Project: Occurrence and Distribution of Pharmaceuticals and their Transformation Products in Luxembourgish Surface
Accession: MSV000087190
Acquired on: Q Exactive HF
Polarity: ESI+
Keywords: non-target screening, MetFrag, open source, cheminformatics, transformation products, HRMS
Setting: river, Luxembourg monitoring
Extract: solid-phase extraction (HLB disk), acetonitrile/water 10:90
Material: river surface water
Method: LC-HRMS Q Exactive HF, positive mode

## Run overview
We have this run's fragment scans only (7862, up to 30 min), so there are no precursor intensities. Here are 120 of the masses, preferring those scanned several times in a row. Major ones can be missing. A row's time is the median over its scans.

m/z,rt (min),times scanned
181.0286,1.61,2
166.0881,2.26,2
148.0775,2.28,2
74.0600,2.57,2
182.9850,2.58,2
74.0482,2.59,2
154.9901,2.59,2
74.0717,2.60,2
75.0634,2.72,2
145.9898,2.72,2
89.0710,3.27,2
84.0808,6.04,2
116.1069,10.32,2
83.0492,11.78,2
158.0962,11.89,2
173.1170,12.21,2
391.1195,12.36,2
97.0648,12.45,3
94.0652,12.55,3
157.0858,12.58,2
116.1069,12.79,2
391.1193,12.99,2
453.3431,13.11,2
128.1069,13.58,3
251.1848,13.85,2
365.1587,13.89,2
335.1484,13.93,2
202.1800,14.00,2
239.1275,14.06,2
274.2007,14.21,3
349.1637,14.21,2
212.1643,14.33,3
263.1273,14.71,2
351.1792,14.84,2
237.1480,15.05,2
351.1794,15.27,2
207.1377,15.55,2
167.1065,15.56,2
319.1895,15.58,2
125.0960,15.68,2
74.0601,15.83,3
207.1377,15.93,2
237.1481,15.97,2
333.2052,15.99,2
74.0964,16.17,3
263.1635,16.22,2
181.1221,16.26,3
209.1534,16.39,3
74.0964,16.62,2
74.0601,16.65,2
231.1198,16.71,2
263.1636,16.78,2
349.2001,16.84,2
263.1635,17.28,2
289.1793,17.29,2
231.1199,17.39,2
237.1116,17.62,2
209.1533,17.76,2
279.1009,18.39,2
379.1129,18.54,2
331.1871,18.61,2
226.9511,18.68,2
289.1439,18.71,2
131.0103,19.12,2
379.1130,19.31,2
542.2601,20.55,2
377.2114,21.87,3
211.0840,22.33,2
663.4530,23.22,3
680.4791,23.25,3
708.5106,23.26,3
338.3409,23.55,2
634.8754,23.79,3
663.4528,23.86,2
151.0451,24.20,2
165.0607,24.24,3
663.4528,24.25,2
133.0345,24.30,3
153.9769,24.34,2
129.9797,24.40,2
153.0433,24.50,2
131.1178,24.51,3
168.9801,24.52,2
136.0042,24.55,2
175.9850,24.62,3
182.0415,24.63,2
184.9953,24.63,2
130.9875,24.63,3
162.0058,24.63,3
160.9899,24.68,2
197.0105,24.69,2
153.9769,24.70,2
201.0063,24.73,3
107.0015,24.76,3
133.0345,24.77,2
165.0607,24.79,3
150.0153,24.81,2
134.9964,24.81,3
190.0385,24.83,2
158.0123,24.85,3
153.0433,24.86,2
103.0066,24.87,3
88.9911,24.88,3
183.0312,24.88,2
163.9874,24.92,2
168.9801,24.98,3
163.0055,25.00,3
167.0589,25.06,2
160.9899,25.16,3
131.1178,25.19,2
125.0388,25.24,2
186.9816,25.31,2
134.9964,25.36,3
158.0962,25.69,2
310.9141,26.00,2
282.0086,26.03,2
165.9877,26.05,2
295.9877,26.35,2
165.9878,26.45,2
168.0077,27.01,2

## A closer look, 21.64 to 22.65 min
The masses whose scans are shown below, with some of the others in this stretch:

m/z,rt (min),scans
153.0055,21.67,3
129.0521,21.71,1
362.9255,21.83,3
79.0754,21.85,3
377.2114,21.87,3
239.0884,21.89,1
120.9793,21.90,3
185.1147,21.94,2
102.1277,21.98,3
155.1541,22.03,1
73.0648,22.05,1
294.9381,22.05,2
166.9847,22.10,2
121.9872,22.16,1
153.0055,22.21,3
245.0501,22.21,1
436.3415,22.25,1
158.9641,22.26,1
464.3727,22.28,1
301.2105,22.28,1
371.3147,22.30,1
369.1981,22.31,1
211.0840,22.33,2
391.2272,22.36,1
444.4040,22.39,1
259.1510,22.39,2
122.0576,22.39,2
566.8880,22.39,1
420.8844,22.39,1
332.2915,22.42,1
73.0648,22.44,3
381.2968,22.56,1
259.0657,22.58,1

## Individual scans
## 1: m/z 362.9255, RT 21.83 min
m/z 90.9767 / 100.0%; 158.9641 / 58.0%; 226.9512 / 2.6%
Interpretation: Likely salt cluster ion. (p = 0.94)

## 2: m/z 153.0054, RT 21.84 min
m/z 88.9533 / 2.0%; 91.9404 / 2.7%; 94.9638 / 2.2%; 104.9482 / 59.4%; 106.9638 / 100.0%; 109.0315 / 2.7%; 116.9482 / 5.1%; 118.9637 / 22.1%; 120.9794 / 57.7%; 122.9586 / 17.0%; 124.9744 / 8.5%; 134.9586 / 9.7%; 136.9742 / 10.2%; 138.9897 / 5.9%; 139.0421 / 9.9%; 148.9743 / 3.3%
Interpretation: Likely inorganic or metal-containing ion. (p = 0.80)

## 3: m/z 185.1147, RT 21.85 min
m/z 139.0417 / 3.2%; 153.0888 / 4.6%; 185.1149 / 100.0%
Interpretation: Tentative composition C8H18NaO3+. (p = 0.67).
Peak assignments:
185.1149 C8H18NaO3+ precursor
153.0888 C7H14NaO2+ loss of CH4O

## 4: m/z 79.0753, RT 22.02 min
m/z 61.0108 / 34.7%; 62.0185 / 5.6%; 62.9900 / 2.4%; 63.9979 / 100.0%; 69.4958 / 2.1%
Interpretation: Tentative composition C3H11O2+. Another ion of the same compound would help confirm this.

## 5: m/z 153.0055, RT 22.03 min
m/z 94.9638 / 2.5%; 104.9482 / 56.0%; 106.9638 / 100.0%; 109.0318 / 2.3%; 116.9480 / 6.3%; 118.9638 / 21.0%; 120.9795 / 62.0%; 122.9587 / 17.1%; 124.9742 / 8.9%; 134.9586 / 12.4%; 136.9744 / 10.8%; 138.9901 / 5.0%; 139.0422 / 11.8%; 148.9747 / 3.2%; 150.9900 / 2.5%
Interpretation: Likely inorganic or metal-containing ion. (p = 0.80)

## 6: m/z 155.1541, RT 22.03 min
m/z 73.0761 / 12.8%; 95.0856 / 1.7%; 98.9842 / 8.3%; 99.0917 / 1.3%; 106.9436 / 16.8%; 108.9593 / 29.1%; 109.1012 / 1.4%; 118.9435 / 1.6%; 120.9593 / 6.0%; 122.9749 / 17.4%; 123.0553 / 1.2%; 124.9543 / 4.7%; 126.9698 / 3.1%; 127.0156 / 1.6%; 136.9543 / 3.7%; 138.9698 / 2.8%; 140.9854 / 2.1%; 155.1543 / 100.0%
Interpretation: Small ions: 95.0856 C7H11+, 73.0761 C3H9N2+.

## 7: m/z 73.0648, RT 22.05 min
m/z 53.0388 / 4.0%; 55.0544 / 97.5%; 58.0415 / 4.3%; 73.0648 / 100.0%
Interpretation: Ion C4H9O+, likely [M+H]+ of C4H8O; structure open. (p = 0.95). Class: Organooxygen compounds.
Peak assignments:
73.0648 C4H9O+ precursor
55.0544 C4H7+ loss of H2O
Chance of each structure for C4H8O [M+H]+:
47% Butanone, CCC(C)=O
11% 2-methylpropanal, CC(C)C=O
42% other

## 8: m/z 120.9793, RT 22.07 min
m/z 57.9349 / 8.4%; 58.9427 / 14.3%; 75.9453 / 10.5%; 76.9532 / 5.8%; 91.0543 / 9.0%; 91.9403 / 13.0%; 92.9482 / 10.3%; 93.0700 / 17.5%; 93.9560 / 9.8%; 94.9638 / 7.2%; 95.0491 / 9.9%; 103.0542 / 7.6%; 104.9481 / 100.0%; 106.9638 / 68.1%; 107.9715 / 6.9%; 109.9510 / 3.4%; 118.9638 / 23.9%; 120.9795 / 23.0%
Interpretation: Likely inorganic or metal-containing ion. (p = 0.80)

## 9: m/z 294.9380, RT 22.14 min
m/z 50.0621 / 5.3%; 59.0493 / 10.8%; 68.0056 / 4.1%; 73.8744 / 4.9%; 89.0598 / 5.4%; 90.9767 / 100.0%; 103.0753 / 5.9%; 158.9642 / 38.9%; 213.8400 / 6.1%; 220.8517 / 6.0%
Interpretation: Likely salt cluster ion. (p = 0.80)

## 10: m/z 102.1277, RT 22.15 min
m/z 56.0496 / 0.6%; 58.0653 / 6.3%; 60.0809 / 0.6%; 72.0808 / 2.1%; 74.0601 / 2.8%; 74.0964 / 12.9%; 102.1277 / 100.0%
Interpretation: Likely Triethylamine, CCN(CC)CC (C6H15N, [M+H]+). (p = 0.77). Class: Organonitrogen compounds.
Peak assignments:
102.1277 C6H16N+ precursor
74.0964 C4H12N+ loss of C2H4
72.0808 C4H10N+ loss of C2H6
60.0809 C3H10N+ loss of C3H6
58.0653 C3H8N+ loss of C3H8
Chance of each structure for C6H15N [M+H]+:
77% Triethylamine, CCN(CC)CC
23% other

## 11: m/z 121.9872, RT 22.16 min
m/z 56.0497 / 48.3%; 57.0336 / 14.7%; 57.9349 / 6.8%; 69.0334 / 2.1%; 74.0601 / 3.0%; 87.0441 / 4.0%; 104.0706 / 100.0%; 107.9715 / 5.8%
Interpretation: Likely inorganic or metal-containing ion. A better scan would help confirm this. (p = 0.78)

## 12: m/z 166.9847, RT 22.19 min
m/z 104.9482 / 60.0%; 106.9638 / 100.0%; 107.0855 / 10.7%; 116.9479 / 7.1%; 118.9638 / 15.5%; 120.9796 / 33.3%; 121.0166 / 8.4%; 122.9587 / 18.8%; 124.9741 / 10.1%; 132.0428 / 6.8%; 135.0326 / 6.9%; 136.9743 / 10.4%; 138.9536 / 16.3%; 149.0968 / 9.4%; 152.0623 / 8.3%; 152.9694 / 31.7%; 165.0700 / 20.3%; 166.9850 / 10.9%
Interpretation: Likely inorganic or metal-containing ion. (p = 0.80)

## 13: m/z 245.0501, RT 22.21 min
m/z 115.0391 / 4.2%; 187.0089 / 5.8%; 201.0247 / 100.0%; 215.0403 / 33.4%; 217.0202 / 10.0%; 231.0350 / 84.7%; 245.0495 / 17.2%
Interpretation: Losses from the precursor: CH2O to 215.0403. Candidate ion formulas, none certain: C10H14ClN2OS+ 0.09.

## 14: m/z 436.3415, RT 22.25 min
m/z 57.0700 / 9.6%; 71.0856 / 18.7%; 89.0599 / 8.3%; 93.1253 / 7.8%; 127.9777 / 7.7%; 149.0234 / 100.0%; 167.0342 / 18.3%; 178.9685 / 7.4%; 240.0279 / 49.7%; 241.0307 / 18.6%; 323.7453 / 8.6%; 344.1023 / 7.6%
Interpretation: Small ions: 89.0599 C4H9O2+, 71.0856 C5H11+, 57.0700 C4H9+.

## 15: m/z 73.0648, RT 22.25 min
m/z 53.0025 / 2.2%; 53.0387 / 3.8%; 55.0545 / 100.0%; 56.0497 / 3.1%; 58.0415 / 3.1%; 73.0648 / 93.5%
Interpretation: Ion C4H9O+, likely [M+H]+ of C4H8O; structure open. (p = 0.94).
Peak assignments:
73.0648 C4H9O+ precursor
55.0545 C4H7+ loss of H2O
Chance of each structure for C4H8O [M+H]+:
18% Tetrahydrofuran, C1CCOC1
8% Butanone, CCC(C)=O
6% 2-methylpropanal, CC(C)C=O
3% Cyclobutanol, OC1CCC1
65% other

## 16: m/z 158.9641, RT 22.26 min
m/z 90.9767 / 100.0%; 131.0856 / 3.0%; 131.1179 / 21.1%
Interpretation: Likely salt cluster ion. A better scan would help confirm this. (p = 0.78)

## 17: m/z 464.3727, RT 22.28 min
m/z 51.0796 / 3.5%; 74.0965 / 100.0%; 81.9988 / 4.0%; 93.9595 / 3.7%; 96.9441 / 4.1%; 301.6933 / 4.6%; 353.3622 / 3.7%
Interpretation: Tentative composition C28H50NO4+. A better scan would help confirm this. (p = 0.83).
Peak assignments:
74.0965 C4H12N+

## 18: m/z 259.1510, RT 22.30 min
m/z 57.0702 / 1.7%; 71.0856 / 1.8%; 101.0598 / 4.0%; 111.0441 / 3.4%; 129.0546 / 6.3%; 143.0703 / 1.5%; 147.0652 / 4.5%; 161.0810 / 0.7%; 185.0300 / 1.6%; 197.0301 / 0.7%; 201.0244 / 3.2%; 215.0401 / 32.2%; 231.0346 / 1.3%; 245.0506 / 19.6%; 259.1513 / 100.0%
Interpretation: Small ions: 71.0856 C5H11+, 57.0702 C4H9+.

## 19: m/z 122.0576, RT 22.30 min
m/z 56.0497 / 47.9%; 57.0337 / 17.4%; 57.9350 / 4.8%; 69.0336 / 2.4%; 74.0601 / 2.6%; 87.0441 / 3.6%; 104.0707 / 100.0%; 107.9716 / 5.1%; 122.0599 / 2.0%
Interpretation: Tentative composition C7H8NO+.

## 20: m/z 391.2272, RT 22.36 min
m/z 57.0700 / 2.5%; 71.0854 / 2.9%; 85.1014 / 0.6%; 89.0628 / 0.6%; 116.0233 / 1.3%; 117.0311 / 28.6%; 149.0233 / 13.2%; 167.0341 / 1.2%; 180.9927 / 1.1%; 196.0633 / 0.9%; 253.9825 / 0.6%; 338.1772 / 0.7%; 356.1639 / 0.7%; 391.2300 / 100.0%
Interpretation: Small ions: 71.0854 C5H11+, 57.0700 C4H9+.

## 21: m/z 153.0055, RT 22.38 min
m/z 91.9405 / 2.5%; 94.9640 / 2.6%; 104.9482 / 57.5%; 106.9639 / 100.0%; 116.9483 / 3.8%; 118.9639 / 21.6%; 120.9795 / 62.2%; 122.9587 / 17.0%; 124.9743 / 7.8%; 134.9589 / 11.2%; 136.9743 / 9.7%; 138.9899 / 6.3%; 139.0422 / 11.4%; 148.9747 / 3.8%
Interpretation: Likely inorganic or metal-containing ion. (p = 0.80)

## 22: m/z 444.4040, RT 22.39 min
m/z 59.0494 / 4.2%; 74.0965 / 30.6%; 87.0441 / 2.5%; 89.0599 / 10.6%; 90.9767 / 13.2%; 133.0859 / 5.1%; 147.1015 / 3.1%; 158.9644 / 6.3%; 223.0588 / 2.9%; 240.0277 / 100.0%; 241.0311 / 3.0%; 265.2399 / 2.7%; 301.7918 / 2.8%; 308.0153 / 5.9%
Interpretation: Tentative composition C26H54NO4+. The call may need more than this one scan.

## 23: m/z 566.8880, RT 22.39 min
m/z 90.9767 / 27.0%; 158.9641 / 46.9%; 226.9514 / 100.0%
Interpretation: Likely salt cluster ion. (p = 0.80)

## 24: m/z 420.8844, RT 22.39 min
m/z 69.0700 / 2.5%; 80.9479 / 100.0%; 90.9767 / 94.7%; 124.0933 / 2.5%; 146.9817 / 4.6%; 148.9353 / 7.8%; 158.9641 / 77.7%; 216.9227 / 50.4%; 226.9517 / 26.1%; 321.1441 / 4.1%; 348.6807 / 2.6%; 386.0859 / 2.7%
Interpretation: Likely inorganic or metal-containing ion. (p = 0.80)

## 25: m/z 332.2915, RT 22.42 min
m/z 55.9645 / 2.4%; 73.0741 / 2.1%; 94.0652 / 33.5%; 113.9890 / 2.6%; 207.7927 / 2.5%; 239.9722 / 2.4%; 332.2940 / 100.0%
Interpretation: Tentative composition C20H39NNaO+. Another ion of the same compound would help confirm this. (p = 0.57).
Peak assignments:
332.2940 C20H39NNaO+ precursor
94.0652 C6H8N+

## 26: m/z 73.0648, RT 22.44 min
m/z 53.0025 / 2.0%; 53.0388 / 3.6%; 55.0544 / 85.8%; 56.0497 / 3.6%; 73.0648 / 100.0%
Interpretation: Ion C4H9O+, likely [M+H]+ of C4H8O; structure open. (p = 0.94). Class: Organooxygen compounds.
Peak assignments:
73.0648 C4H9O+ precursor
55.0544 C4H7+ loss of H2O
Chance of each structure for C4H8O [M+H]+:
17% 2-methylpropanal, CC(C)C=O
16% Butanone, CCC(C)=O
14% Butanal, CCCC=O
53% other

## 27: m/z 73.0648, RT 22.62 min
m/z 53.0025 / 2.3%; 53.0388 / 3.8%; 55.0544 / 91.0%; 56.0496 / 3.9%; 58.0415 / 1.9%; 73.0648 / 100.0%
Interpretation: Ion C4H9O+, likely [M+H]+ of C4H8O; structure open. (p = 0.94).
Peak assignments:
73.0648 C4H9O+ precursor
55.0544 C4H7+ loss of H2O
Chance of each structure for C4H8O [M+H]+:
18% Tetrahydrofuran, C1CCOC1
8% Butanone, CCC(C)=O
6% 2-methylpropanal, CC(C)C=O
3% Cyclobutanol, OC1CCC1
65% other

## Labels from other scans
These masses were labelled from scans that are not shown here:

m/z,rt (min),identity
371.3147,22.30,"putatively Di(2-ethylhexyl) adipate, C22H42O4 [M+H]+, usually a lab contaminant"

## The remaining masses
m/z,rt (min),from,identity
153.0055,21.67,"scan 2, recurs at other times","probably an inorganic or metal-containing ion (perhaps background, or a peak's tail)"
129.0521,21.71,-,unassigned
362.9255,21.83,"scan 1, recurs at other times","probably a salt cluster ion (perhaps background, or a peak's tail)"
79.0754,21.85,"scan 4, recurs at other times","tentatively C3H11O2+ (perhaps background, or a peak's tail)"
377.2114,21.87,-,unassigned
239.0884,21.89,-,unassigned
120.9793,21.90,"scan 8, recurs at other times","probably an inorganic or metal-containing ion (perhaps background, or a peak's tail)"
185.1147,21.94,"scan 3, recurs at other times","tentatively C8H18NaO3+ (perhaps background, or a peak's tail)"
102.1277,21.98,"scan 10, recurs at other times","likely Triethylamine, C6H15N [M+H]+, usually a lab contaminant (perhaps background, or a peak's tail)"
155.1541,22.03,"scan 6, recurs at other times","unassigned (perhaps background, or a peak's tail)"
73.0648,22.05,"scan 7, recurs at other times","probably C4H8O [M+H]+ (perhaps background, or a peak's tail)"
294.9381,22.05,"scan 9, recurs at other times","probably a salt cluster ion (perhaps background, or a peak's tail)"
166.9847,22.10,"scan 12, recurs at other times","probably an inorganic or metal-containing ion (perhaps background, or a peak's tail)"
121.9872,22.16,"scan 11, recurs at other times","probably an inorganic or metal-containing ion (perhaps background, or a peak's tail)"
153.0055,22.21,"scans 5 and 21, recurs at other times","probably an inorganic or metal-containing ion (perhaps background, or a peak's tail)"
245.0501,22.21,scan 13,unassigned
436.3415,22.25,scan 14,unassigned
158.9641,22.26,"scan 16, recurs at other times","probably a salt cluster ion (perhaps background, or a peak's tail)"
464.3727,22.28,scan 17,tentatively C28H50NO4+
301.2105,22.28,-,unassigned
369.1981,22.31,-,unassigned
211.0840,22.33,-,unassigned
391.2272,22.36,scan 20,unassigned
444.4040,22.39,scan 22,tentatively C26H54NO4+
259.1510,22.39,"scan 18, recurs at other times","unassigned (perhaps background, or a peak's tail)"
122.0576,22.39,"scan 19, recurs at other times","tentatively C7H8NO+ (perhaps background, or a peak's tail)"
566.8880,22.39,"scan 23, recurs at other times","probably a salt cluster ion (perhaps background, or a peak's tail)"
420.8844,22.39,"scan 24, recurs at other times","probably an inorganic or metal-containing ion (perhaps background, or a peak's tail)"
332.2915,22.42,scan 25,tentatively C20H39NNaO+
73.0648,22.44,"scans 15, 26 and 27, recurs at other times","probably C4H8O [M+H]+ (perhaps background, or a peak's tail)"
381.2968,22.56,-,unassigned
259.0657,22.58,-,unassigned